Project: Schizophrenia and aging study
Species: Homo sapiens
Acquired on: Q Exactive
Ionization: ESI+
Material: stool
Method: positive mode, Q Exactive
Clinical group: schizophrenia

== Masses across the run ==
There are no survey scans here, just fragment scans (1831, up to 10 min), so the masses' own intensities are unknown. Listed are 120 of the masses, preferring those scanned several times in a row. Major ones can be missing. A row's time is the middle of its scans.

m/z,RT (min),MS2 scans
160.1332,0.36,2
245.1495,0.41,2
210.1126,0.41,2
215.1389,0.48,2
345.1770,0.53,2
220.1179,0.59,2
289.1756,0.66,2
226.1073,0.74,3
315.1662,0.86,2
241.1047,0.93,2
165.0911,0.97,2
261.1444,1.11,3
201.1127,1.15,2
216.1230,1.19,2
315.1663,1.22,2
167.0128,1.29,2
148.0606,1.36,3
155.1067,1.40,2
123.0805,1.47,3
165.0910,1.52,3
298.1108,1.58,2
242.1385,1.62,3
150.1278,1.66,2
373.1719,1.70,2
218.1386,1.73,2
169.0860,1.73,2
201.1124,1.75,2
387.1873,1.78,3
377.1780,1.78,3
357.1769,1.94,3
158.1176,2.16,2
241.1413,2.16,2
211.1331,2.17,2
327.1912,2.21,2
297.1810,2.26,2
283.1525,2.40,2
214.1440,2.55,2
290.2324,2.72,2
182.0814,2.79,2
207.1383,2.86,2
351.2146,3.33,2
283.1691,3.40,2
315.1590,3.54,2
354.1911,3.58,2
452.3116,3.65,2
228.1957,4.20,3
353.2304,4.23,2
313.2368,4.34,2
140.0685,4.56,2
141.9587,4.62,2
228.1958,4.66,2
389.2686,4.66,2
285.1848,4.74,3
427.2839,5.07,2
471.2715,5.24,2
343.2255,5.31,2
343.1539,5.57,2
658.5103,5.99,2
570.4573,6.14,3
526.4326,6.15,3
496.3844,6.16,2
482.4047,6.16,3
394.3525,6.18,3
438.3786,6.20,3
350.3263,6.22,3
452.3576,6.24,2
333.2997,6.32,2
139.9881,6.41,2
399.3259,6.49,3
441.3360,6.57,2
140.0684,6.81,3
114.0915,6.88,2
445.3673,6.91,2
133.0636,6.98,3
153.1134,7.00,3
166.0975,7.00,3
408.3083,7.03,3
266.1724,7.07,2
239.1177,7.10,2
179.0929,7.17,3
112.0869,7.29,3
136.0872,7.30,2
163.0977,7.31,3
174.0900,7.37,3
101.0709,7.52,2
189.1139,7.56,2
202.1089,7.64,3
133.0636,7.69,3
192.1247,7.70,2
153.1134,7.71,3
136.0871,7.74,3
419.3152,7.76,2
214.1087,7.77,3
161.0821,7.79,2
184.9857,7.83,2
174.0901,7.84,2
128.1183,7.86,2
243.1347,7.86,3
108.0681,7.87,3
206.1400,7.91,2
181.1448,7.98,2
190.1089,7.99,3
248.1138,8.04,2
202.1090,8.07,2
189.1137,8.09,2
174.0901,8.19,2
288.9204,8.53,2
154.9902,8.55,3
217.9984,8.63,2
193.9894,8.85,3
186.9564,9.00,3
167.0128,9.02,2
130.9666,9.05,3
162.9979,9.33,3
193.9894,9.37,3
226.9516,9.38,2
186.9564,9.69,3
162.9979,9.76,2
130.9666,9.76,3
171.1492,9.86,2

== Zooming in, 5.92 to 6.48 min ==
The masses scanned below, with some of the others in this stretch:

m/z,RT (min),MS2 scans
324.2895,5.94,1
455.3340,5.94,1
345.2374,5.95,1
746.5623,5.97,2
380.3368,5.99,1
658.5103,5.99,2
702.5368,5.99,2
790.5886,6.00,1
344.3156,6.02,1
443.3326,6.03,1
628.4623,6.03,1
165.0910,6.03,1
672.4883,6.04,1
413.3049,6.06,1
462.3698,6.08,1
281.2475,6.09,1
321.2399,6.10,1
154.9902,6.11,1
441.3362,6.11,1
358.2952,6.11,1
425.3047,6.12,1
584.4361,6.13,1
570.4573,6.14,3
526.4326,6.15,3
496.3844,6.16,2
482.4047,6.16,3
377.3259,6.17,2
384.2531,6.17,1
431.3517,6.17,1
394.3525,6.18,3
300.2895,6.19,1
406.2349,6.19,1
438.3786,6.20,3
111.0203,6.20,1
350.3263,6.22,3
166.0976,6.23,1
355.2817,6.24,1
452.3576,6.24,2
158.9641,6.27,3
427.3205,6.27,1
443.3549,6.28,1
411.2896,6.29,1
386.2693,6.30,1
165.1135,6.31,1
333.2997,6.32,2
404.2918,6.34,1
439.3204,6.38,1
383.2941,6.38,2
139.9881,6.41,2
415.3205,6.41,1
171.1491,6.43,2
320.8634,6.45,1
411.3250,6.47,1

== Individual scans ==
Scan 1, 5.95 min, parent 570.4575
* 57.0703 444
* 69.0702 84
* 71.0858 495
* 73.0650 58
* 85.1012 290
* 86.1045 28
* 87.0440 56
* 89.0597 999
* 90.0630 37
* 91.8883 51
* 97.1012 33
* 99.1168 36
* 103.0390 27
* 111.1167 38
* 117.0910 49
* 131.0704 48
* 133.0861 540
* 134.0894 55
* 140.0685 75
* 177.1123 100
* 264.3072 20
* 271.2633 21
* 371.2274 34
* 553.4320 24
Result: [M+NH4]+ of C29H60O9; a weak lead is CCCCCCCCCCCCCOCCOCCOCCOCCOCCOCCOCCOCCO or something close to it.
Possible structures for C29H60O9 [M+NH4]+ (probability):
  41% CCCCCCCCCCCCCOCCOCCOCCOCCOCCOCCOCCOCCO
  10% CC(C)CCCCCCCCCCOCCOCCOCCOCCOCCOCCOCCOCCO
  49% none of these
Peak assignments:
  57.0703 = C4H9+
  69.0702 = C5H9+
  71.0858 = C5H11+
  73.0650 = C4H9O+
  85.1012 = C6H13+
  87.0440 = C4H7O2+
  89.0597 = C4H9O2+
  117.0910 = C6H13O2+
  131.0704 = C6H11O3+
  133.0861 = C6H13O3+
  177.1123 = C8H17O4+

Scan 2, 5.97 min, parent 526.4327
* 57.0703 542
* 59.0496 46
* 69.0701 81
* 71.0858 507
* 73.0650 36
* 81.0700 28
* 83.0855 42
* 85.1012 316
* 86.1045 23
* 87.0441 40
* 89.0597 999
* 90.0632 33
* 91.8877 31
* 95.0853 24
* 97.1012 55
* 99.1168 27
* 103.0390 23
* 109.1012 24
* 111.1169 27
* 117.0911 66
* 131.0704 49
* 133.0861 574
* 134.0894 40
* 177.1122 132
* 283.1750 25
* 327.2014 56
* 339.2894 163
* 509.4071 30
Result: [M+NH4]+ of C27H56O8; a weak lead is CCCCCCCCCCCCCOCCOCCOCCOCCOCCOCCOCCO or something close to it.
Peak assignments:
  57.0703 = C4H9+
  59.0496 = C3H7O+
  69.0701 = C5H9+
  71.0858 = C5H11+
  83.0855 = C6H11+
  85.1012 = C6H13+
  87.0441 = C4H7O2+
  97.1012 = C7H13+
  117.0911 = C6H13O2+
  131.0704 = C6H11O3+
  327.2014 = C14H31O8+

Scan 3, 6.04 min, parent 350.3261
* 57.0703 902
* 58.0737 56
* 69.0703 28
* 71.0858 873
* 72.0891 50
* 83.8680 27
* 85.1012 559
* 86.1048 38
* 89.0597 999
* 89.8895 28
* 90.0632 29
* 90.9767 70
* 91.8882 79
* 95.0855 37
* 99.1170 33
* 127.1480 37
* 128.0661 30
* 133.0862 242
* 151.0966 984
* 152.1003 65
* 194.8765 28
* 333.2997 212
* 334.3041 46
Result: [M+NH4]+ of C19H40O4; a weak lead is 2-[2-(2-tridecoxyethoxy)ethoxy]ethanol, CCCCCCCCCCCCCOCCOCCOCCO or something close to it.
Peak assignments:
  57.0703 = C4H9+
  71.0858 = C5H11+
  85.1012 = C6H13+
  151.0966 = C6H15O4+
  333.2997 = C19H41O4+

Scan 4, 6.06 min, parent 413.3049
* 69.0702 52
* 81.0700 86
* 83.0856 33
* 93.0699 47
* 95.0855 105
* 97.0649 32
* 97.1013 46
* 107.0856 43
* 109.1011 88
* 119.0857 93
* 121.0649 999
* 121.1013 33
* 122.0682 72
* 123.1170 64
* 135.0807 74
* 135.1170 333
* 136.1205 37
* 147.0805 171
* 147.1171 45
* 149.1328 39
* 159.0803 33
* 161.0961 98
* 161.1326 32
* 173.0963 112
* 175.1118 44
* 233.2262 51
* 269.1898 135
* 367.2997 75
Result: Likely formula C27H40O3 ([M+H]+, ion C27H41O3+).
Possible structures for C27H40O3 [M+H]+ (probability):
  43% CC(CCCC(C)C1CCC2C3CCC4=CC(=O)C=CC4(C)C3CCC12C)C(=O)O
  7% CC(CO)CCCC(C)C1C(=O)CC2C3CCC4=CC(=O)C=CC4(C)C3CCC21C
  50% none of these
Peak assignments:
  69.0702 = C5H9+
  81.0700 = C6H9+
  93.0699 = C7H9+
  95.0855 = C7H11+
  97.1013 = C7H13+
  107.0856 = C8H11+
  109.1011 = C8H13+
  119.0857 = C9H11+
  121.0649 = C8H9O+
  123.1170 = C9H15+
  135.0807 = C9H11O+
  135.1170 = C10H15+
  147.0805 = C10H11O+
  147.1171 = C11H15+
  161.0961 = C11H13O+
  173.0963 = C12H13O+
  175.1118 = C12H15O+
  233.2262 = C17H29+
  269.1898 = C19H25O+
  367.2997 = C26H39O+

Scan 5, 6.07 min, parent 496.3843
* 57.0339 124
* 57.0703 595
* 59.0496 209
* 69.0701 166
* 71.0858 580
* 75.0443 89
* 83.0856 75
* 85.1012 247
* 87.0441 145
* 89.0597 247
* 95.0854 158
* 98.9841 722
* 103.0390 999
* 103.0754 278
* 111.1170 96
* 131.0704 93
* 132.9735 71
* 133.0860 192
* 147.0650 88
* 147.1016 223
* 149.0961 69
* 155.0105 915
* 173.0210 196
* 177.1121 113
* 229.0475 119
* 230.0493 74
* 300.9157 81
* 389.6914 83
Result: Likely formula C25H50O8 ([M+NH4]+, ion C25H54NO8+).
Possible structures for C25H50O8 [M+NH4]+ (probability):
  11% CCCCCCCCCCCCCOCCOCCOCCOCCOCCOCC(=O)O
  7% CCCCCCCCCCCCCOC(=O)COCCOCCOCCOCCOCCO (in silico)
  82% none of these
Peak assignments:
  57.0339 = C3H5O+
  57.0703 = C4H9+
  59.0496 = C3H7O+
  69.0701 = C5H9+
  71.0858 = C5H11+
  75.0443 = C3H7O2+
  83.0856 = C6H11+
  85.1012 = C6H13+
  87.0441 = C4H7O2+
  89.0597 = C4H9O2+
  95.0854 = C7H11+
  103.0390 = C4H7O3+
  103.0754 = C5H11O2+
  111.1170 = C8H15+
  131.0704 = C6H11O3+
  133.0860 = C6H13O3+
  147.0650 = C6H11O4+
  147.1016 = C7H15O3+
  149.0961 = C10H13O+
  177.1121 = C8H17O4+

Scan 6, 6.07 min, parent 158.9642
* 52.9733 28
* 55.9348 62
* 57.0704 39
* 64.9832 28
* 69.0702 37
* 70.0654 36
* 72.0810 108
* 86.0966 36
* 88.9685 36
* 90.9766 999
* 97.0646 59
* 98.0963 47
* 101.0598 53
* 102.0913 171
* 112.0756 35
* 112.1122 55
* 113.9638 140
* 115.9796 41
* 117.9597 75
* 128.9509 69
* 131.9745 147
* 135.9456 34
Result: Reads as salt cluster ion. This scan alone may not settle the call.

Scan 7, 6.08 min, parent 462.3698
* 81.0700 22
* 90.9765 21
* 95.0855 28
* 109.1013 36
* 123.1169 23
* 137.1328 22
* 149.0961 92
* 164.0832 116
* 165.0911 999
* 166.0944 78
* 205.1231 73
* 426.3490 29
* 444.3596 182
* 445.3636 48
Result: Mass differences fit H2O to 444.3596. Formula candidates: C25H53NO4P+, score 0.81; C27H48N3O3+, score 0.14. The first would be C25H52NO4P as [M+H]+. Assuming C25H53NO4P+: peaks explained: 444.3596 C25H51NO3P+, 149.0961 C10H13O+.

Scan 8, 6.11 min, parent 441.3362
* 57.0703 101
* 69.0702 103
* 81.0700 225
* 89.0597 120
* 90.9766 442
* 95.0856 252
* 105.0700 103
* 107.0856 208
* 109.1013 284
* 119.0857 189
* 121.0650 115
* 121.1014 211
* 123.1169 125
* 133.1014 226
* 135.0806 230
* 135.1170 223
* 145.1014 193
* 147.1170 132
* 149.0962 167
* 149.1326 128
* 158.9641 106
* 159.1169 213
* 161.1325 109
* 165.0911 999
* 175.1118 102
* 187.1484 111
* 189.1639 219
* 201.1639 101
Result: Composition C29H45O3+; not identified further.
Peak assignments:
  57.0703 = C4H9+
  69.0702 = C5H9+
  81.0700 = C6H9+
  95.0856 = C7H11+
  105.0700 = C8H9+
  107.0856 = C8H11+
  109.1013 = C8H13+
  119.0857 = C9H11+
  121.0650 = C8H9O+
  121.1014 = C9H13+
  123.1169 = C9H15+
  133.1014 = C10H13+
  135.0806 = C9H11O+
  135.1170 = C10H15+
  145.1014 = C11H13+
  147.1170 = C11H15+
  149.0962 = C10H13O+
  149.1326 = C11H17+
  159.1169 = C12H15+
  161.1325 = C12H17+
  165.0911 = C10H13O2+
  175.1118 = C12H15O+
  187.1484 = C14H19+
  189.1639 = C14H21+
  201.1639 = C15H21+

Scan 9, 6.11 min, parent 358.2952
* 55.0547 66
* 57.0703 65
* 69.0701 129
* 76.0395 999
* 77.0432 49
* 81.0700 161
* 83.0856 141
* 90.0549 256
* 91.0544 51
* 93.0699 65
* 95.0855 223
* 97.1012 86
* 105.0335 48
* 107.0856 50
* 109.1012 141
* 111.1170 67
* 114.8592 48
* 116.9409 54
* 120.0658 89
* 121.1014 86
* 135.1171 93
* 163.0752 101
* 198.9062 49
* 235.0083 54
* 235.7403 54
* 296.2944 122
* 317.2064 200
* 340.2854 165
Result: Composition C20H40NO4+; not identified further. Likely class: Carboxylic acids and derivatives.
Peak assignments:
  55.0547 = C4H7+
  57.0703 = C4H9+
  69.0701 = C5H9+
  76.0395 = C2H6NO2+
  81.0700 = C6H9+
  83.0856 = C6H11+
  90.0549 = C3H8NO2+
  91.0544 = C7H7+
  93.0699 = C7H9+
  95.0855 = C7H11+
  97.1012 = C7H13+
  105.0335 = C7H5O+
  107.0856 = C8H11+
  109.1012 = C8H13+
  111.1170 = C8H15+
  120.0658 = C4H10NO3+
  121.1014 = C9H13+
  135.1171 = C10H15+
  163.0752 = C10H11O2+
  296.2944 = C19H38NO+
  340.2854 = C20H38NO3+

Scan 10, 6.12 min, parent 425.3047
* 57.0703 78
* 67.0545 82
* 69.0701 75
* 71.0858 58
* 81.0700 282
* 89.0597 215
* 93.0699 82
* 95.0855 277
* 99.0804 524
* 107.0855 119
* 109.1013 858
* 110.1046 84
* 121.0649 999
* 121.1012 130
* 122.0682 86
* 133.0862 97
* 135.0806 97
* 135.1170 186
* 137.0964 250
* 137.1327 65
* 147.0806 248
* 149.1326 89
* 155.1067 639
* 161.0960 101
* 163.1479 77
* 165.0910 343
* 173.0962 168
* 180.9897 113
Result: Composition C28H41O3+; not identified further.
Peak assignments:
  57.0703 = C4H9+
  67.0545 = C5H7+
  69.0701 = C5H9+
  71.0858 = C5H11+
  81.0700 = C6H9+
  93.0699 = C7H9+
  95.0855 = C7H11+
  99.0804 = C6H11O+
  107.0855 = C8H11+
  109.1013 = C8H13+
  121.0649 = C8H9O+
  121.1012 = C9H13+
  135.0806 = C9H11O+
  135.1170 = C10H15+
  137.0964 = C9H13O+
  137.1327 = C10H17+
  147.0806 = C10H11O+
  149.1326 = C11H17+
  155.1067 = C9H15O2+
  161.0960 = C11H13O+
  163.1479 = C12H19+
  165.0910 = C10H13O2+
  173.0962 = C12H13O+

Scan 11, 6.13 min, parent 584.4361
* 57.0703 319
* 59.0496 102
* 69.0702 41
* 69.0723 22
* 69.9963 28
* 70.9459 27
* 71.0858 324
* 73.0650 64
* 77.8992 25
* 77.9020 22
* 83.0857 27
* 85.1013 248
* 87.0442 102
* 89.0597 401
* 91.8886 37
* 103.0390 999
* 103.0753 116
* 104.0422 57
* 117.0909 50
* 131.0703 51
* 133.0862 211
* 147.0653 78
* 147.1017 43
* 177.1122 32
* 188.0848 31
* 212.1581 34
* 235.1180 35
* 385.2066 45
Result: Likely formula C29H58O10 ([M+NH4]+, ion C29H62NO10+).
Possible structures for C29H58O10 [M+NH4]+ (probability):
  50% CCCCCCCCCCCCCOCCOCCOCCOCCOCCOCCOCCOCC(=O)O
  50% none of these
Peak assignments:
  57.0703 = C4H9+
  59.0496 = C3H7O+
  69.0702 = C5H9+
  71.0858 = C5H11+
  73.0650 = C4H9O+
  85.1013 = C6H13+
  87.0442 = C4H7O2+
  89.0597 = C4H9O2+
  103.0390 = C4H7O3+
  103.0753 = C5H11O2+
  117.0909 = C6H13O2+
  131.0703 = C6H11O3+
  133.0862 = C6H13O3+
  147.0653 = C6H11O4+
  147.1017 = C7H15O3+
  385.2066 = C16H33O10+

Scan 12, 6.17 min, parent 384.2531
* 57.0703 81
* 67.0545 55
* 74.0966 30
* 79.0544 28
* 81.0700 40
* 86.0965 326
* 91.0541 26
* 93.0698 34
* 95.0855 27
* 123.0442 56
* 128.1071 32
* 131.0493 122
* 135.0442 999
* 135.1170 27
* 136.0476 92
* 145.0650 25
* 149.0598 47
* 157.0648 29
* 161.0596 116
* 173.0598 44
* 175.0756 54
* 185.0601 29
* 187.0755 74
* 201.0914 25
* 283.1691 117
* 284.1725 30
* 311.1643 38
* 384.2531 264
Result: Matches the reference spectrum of guineensine. Formula C24H33NO3, ion [M+H]+, structure CC(C)CNC(=O)C=CC=CCCCCCCC=Cc1ccc2c(c1)OCO2. Chain isomers are possible.
Peak assignments:
  57.0703 = C4H9+
  67.0545 = C5H7+
  74.0966 = C4H12N+
  81.0700 = C6H9+
  86.0965 = C5H12N+
  91.0541 = C7H7+
  95.0855 = C7H11+
  123.0442 = C7H7O2+
  128.1071 = C7H14NO+
  131.0493 = C9H7O+
  135.0442 = C8H7O2+
  149.0598 = C9H9O2+
  161.0596 = C10H9O2+
  173.0598 = C11H9O2+
  175.0756 = C11H11O2+
  185.0601 = C12H9O2+
  187.0755 = C12H11O2+
  201.0914 = C13H13O2+
  283.1691 = C19H23O2+
  311.1643 = C20H23O3+
  384.2531 = C24H34NO3+ (precursor)

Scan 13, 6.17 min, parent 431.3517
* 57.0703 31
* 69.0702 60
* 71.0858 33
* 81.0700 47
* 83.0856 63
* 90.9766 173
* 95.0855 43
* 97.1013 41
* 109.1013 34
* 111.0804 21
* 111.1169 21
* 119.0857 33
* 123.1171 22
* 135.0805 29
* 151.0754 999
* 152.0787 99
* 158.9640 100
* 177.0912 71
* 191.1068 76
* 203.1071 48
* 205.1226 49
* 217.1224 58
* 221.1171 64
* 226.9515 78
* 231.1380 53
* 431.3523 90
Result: Composition C28H47O3+; not identified further. Likely class: Prenol lipids.
Peak assignments:
  69.0702 = C5H9+
  81.0700 = C6H9+
  83.0856 = C6H11+
  95.0855 = C7H11+
  97.1013 = C7H13+
  151.0754 = C9H11O2+
  177.0912 = C11H13O2+
  191.1068 = C12H15O2+
  203.1071 = C13H15O2+
  205.1226 = C13H17O2+
  217.1224 = C14H17O2+
  221.1171 = C13H17O3+
  231.1380 = C15H19O2+
  431.3523 = C28H47O3+ (precursor)

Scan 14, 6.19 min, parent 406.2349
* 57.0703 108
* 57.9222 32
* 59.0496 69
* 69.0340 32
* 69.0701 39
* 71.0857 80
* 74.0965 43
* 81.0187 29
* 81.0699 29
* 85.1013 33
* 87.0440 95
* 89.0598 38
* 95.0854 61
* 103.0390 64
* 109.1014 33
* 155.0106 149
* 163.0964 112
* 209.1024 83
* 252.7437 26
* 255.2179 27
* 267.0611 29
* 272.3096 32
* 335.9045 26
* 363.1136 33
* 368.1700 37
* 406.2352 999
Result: Appears at about the same time as scan 12, and together they fit one molecule, C24H33NO3, as [M+H]+ there and [M+Na]+ here. [M+Na]+ of C24H33NO3; a weak lead is guineensine, CC(C)CNC(=O)C=CC=CCCCCCCC=Cc1ccc2c(c1)OCO2 or something close to it. Another ion of the same compound would help confirm this.
Peak assignments:
  57.0703 = C4H9+
  59.0496 = C3H7O+
  69.0340 = C4H5O+
  69.0701 = C5H9+
  71.0857 = C5H11+
  74.0965 = C4H12N+
  81.0699 = C6H9+
  85.1013 = C6H13+
  87.0440 = C4H7O2+
  95.0854 = C7H11+
  103.0390 = C4H7O3+
  109.1014 = C8H13+
  406.2352 = C24H33NNaO3+ (precursor)

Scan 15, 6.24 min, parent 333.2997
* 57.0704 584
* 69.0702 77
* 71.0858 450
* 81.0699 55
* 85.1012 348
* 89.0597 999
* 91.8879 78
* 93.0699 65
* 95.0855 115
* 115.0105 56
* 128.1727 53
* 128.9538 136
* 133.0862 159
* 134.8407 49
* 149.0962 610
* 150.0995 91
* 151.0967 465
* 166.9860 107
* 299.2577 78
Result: [M+H]+ of C19H40O4; a weak lead is 2-[2-(2-tridecoxyethoxy)ethoxy]ethanol, CCCCCCCCCCCCCOCCOCCOCCO or something close to it.
Peak assignments:
  57.0704 = C4H9+
  69.0702 = C5H9+
  71.0858 = C5H11+
  81.0699 = C6H9+
  85.1012 = C6H13+
  93.0699 = C7H9+
  95.0855 = C7H11+
  151.0967 = C6H15O4+
  299.2577 = C18H35O3+

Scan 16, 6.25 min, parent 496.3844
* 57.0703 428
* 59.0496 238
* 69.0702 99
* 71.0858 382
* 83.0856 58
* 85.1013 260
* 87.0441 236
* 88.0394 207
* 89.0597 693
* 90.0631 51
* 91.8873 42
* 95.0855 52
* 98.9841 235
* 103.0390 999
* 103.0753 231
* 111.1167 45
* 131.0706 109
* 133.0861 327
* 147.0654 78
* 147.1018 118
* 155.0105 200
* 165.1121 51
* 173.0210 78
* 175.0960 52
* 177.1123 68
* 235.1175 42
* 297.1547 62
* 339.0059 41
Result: Composition C25H54NO8+; not identified further.
Peak assignments:
  57.0703 = C4H9+
  59.0496 = C3H7O+
  69.0702 = C5H9+
  71.0858 = C5H11+
  83.0856 = C6H11+
  85.1013 = C6H13+
  87.0441 = C4H7O2+
  89.0597 = C4H9O2+
  95.0855 = C7H11+
  103.0390 = C4H7O3+
  103.0753 = C5H11O2+
  111.1167 = C8H15+
  131.0706 = C6H11O3+
  133.0861 = C6H13O3+
  147.0654 = C6H11O4+
  147.1018 = C7H15O3+
  165.1121 = C7H17O4+
  175.0960 = C8H15O4+
  177.1123 = C8H17O4+
  235.1175 = C10H19O6+
  297.1547 = C12H25O8+

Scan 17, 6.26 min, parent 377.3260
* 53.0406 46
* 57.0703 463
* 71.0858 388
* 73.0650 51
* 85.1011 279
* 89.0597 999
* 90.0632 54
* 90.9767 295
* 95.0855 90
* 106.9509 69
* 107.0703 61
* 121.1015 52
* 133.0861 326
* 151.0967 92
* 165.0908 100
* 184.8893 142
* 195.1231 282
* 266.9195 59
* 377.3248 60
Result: [M+H]+ of C21H44O5; a weak lead is 2-[2-[2-(2-tridecoxyethoxy)ethoxy]ethoxy]ethanol, CCCCCCCCCCCCCOCCOCCOCCOCCO or something close to it.
Peak assignments:
  57.0703 = C4H9+
  71.0858 = C5H11+
  73.0650 = C4H9O+
  85.1011 = C6H13+
  95.0855 = C7H11+
  107.0703 = C4H11O3+
  121.1015 = C9H13+
  151.0967 = C6H15O4+
  195.1231 = C8H19O5+
  377.3248 = C21H45O5+ (precursor)

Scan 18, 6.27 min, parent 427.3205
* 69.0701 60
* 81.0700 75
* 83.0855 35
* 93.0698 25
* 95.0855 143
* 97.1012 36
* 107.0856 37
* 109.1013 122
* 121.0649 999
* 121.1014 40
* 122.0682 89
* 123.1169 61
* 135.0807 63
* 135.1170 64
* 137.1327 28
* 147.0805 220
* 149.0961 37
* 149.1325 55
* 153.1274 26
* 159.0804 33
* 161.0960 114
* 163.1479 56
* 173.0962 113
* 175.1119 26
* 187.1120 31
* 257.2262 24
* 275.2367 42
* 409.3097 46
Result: Likely formula C28H42O3 ([M+H]+, ion C28H43O3+).
Possible structures for C28H42O3 [M+H]+ (probability):
  24% 3-oxo-cholest-1,4-dien-26-oic acid, CC(CCCC(C)C1CCC2C3CCC4=CC(=O)C=CC4(C)C3CC(C)C12C)C(=O)O
  3% CC(CCC(C)C1CCC2C3CCC4=CC(=O)C=CC4(C)C3CCC12C)C(C)C(=O)O (in silico)
  73% none of these
Peak assignments:
  69.0701 = C5H9+
  81.0700 = C6H9+
  95.0855 = C7H11+
  109.1013 = C8H13+
  121.0649 = C8H9O+
  123.1169 = C9H15+
  135.0807 = C9H11O+
  135.1170 = C10H15+
  147.0805 = C10H11O+
  149.1325 = C11H17+
  161.0960 = C11H13O+
  163.1479 = C12H19+
  173.0962 = C12H13O+
  275.2367 = C19H31O+
  409.3097 = C28H41O2+

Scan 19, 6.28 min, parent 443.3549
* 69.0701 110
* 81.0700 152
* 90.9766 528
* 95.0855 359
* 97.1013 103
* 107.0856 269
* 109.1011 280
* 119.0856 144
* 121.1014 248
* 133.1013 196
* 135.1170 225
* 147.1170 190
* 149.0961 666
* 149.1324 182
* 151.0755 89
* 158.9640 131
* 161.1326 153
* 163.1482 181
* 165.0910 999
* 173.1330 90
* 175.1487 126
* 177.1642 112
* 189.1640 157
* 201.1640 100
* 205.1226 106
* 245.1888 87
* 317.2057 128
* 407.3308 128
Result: Low-mass fragments fit 173.1330 C13H17+, 165.0910 C10H13O2+, 163.1482 C12H19+, 161.1326 C12H17+, 151.0755 C9H11O2+, 149.1324 C11H17+, 149.0961 C10H13O+, 147.1170 C11H15+, 135.1170 C10H15+, 133.1013 C10H13+, 121.1014 C9H13+, 119.0856 C9H11+, 109.1011 C8H13+, 107.0856 C8H11+, 97.1013 C7H13+, 95.0855 C7H11+, 81.0700 C6H9+, 69.0701 C5H9+.

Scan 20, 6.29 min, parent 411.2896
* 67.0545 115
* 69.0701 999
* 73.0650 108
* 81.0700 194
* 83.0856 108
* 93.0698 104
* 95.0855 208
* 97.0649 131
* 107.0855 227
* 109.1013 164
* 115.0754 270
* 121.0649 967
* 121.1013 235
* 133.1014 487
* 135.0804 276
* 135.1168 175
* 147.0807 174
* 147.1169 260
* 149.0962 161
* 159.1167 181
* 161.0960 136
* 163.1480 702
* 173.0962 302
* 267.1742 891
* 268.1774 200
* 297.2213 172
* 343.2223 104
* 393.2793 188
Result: [M+H]+ of C27H38O3; a weak lead is Diosgenone, CC1CCC2(OC1)OC1CC3C4CCC5=CC(=O)C=CC5(C)C4CCC3(C)C1C2C or something close to it.
Possible structures for C27H38O3 [M+H]+ (probability):
  18% Diosgenone, CC1CCC2(OC1)OC1CC3C4CCC5=CC(=O)C=CC5(C)C4CCC3(C)C1C2C
  3% CC1C2CCC3C4CCC5=CC(=O)C=CC5(C)C4CCC32COC12CCC(C)(C)O2
  79% none of these
Peak assignments:
  67.0545 = C5H7+
  69.0701 = C5H9+
  73.0650 = C4H9O+
  81.0700 = C6H9+
  83.0856 = C6H11+
  93.0698 = C7H9+
  95.0855 = C7H11+
  97.0649 = C6H9O+
  107.0855 = C8H11+
  109.1013 = C8H13+
  115.0754 = C6H11O2+
  121.0649 = C8H9O+
  121.1013 = C9H13+
  133.1014 = C10H13+
  135.0804 = C9H11O+
  135.1168 = C10H15+
  147.0807 = C10H11O+
  147.1169 = C11H15+
  149.0962 = C10H13O+
  159.1167 = C12H15+
  161.0960 = C11H13O+
  163.1480 = C12H19+
  173.0962 = C12H13O+
  267.1742 = C19H23O+
  297.2213 = C21H29O+
  393.2793 = C27H37O2+

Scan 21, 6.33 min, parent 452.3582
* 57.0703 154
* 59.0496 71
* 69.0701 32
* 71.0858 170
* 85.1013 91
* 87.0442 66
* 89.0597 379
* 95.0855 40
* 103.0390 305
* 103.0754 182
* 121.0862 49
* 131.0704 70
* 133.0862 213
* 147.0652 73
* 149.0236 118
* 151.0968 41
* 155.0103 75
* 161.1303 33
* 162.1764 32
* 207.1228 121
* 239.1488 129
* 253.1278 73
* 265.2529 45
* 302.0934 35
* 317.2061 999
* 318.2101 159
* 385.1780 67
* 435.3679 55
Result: Likely formula C23H46O7 ([M+NH4]+, ion C23H50NO7+).
Peak assignments:
  57.0703 = C4H9+
  59.0496 = C3H7O+
  71.0858 = C5H11+
  85.1013 = C6H13+
  87.0442 = C4H7O2+
  89.0597 = C4H9O2+
  95.0855 = C7H11+
  103.0390 = C4H7O3+
  103.0754 = C5H11O2+
  121.0862 = C5H13O3+
  131.0704 = C6H11O3+
  133.0862 = C6H13O3+
  147.0652 = C6H11O4+
  151.0968 = C6H15O4+
  207.1228 = C9H19O5+
  239.1488 = C10H23O6+
  253.1278 = C10H21O7+

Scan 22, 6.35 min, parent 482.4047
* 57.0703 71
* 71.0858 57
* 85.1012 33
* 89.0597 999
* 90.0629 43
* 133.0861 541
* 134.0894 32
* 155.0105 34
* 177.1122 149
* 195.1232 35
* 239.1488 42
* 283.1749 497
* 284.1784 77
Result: Likely formula C25H52O7 ([M+NH4]+, ion C25H56NO7+). Likely class: Organooxygen compounds.
Possible structures for C25H52O7 [M+NH4]+ (probability):
  27% CCCCCCCCCCCCCOCCOCCOCCOCCOCCOCCO
  8% CCCCCCCCCCCC(C)OCCOCCOCCOCCOCCOCCO (in silico)
  65% none of these
Peak assignments:
  57.0703 = C4H9+
  71.0858 = C5H11+
  239.1488 = C10H23O6+
  283.1749 = C12H27O7+

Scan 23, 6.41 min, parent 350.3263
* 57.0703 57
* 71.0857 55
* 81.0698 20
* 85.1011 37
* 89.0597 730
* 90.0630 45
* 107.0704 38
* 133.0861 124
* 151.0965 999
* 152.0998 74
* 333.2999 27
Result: [M+NH4]+ of C19H40O4; a weak lead is 2-[2-(2-tridecoxyethoxy)ethoxy]ethanol, CCCCCCCCCCCCCOCCOCCOCCO or something close to it.
Peak assignments:
  57.0703 = C4H9+
  71.0857 = C5H11+
  151.0965 = C6H15O4+

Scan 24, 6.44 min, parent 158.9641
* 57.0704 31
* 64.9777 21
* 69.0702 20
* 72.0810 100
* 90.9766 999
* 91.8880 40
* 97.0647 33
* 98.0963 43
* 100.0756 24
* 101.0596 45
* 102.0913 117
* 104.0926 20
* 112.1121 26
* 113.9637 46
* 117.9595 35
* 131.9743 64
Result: Reads as salt cluster ion. This scan alone may not settle the call.

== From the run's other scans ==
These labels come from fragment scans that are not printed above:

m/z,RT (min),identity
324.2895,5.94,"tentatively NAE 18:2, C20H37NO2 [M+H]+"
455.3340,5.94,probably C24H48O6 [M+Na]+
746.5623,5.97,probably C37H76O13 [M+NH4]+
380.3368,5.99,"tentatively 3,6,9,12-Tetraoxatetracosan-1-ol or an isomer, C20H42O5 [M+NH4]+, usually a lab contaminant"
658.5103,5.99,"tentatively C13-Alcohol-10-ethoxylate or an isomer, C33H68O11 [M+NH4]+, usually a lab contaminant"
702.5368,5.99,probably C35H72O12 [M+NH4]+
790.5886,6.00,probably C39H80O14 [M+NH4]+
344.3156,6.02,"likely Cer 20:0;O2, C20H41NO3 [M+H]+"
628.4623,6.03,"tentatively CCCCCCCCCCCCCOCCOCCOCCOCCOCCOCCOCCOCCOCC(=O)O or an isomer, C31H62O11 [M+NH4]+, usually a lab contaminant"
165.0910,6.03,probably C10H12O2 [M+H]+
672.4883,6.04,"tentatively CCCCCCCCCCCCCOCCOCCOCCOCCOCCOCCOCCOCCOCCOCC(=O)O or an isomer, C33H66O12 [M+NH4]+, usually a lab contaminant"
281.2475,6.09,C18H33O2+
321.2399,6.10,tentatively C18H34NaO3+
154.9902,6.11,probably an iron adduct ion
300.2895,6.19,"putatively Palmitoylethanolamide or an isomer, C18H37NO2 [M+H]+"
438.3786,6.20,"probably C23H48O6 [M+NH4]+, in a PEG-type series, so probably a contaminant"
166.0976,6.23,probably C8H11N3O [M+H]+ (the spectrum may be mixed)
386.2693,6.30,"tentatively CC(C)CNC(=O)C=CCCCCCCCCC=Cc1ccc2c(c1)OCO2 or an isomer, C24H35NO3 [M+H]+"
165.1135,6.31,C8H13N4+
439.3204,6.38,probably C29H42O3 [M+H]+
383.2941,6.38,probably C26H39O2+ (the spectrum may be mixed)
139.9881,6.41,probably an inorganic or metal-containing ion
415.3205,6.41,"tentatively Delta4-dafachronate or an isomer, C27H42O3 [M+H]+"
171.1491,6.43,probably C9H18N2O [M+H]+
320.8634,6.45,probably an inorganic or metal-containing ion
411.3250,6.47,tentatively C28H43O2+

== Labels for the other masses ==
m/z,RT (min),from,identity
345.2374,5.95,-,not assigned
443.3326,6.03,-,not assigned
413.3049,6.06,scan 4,probably C27H40O3 [M+H]+
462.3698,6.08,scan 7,not assigned
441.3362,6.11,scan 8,C29H45O3+
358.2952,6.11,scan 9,C20H40NO4+
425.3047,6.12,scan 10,C28H41O3+
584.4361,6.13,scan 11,"probably C29H58O10 [M+NH4]+, in a PEG-type series, so probably a contaminant"
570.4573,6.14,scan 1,"tentatively CCCCCCCCCCCCCOCCOCCOCCOCCOCCOCCOCCOCCO or an isomer, C29H60O9 [M+NH4]+, usually a lab contaminant"
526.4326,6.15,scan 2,"tentatively CCCCCCCCCCCCCOCCOCCOCCOCCOCCOCCOCCO or an isomer, C27H56O8 [M+NH4]+, usually a lab contaminant"
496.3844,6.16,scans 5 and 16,"probably C25H50O8 [M+NH4]+, in a PEG-type series, so probably a contaminant"
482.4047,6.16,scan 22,"probably C25H52O7 [M+NH4]+, in a PEG-type series, so probably a contaminant"
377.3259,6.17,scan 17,"tentatively 2-[2-[2-(2-tridecoxyethoxy)ethoxy]ethoxy]ethanol or an isomer, C21H44O5 [M+H]+, usually a lab contaminant"
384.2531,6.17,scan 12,"putatively guineensine or an isomer, C24H33NO3 [M+H]+"
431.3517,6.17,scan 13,C28H47O3+
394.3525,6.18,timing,"probably [M+NH4]+ of the molecule that gives 377.3259 (C21H44O5), usually a lab contaminant"
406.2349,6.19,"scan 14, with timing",probably [M+Na]+ of the molecule that gives 384.2531 (putatively guineensine or an isomer)
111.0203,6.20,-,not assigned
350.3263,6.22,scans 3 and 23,"tentatively 2-[2-(2-tridecoxyethoxy)ethoxy]ethanol or an isomer, C19H40O4 [M+NH4]+, usually a lab contaminant"
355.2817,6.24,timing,"probably [M+Na]+ of the molecule that gives 333.2997 (tentatively 2-[2-(2-tridecoxyethoxy)ethoxy]ethanol or an isomer), usually a lab contaminant"
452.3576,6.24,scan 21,"probably C23H46O7 [M+NH4]+, in a PEG-type series, so probably a contaminant"
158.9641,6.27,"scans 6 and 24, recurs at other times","probably a salt cluster ion (perhaps background, or a peak's tail)"
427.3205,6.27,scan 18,probably C28H42O3 [M+H]+
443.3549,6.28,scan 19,not assigned
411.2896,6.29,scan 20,"tentatively Diosgenone or an isomer, C27H38O3 [M+H]+"
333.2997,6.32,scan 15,"tentatively 2-[2-(2-tridecoxyethoxy)ethoxy]ethanol or an isomer, C19H40O4 [M+H]+, usually a lab contaminant"
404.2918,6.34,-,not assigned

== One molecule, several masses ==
- At 6.17 min, 2 masses probably come from one molecule, tentatively 2-[2-[2-(2-tridecoxyethoxy)ethoxy]ethoxy]ethanol or an isomer (C21H44O5), usually a lab contaminant: 377.3259 [M+H]+ and 394.3525 [M+NH4]+.
- At 6.17 min, 2 masses probably come from one molecule, putatively guineensine or an isomer (C24H33NO3): 384.2531 [M+H]+ and 406.2349 [M+Na]+.
- At 6.32 min, 2 masses probably come from one molecule, tentatively 2-[2-(2-tridecoxyethoxy)ethoxy]ethanol or an isomer (C19H40O4), usually a lab contaminant: 333.2997 [M+H]+ and 355.2817 [M+Na]+.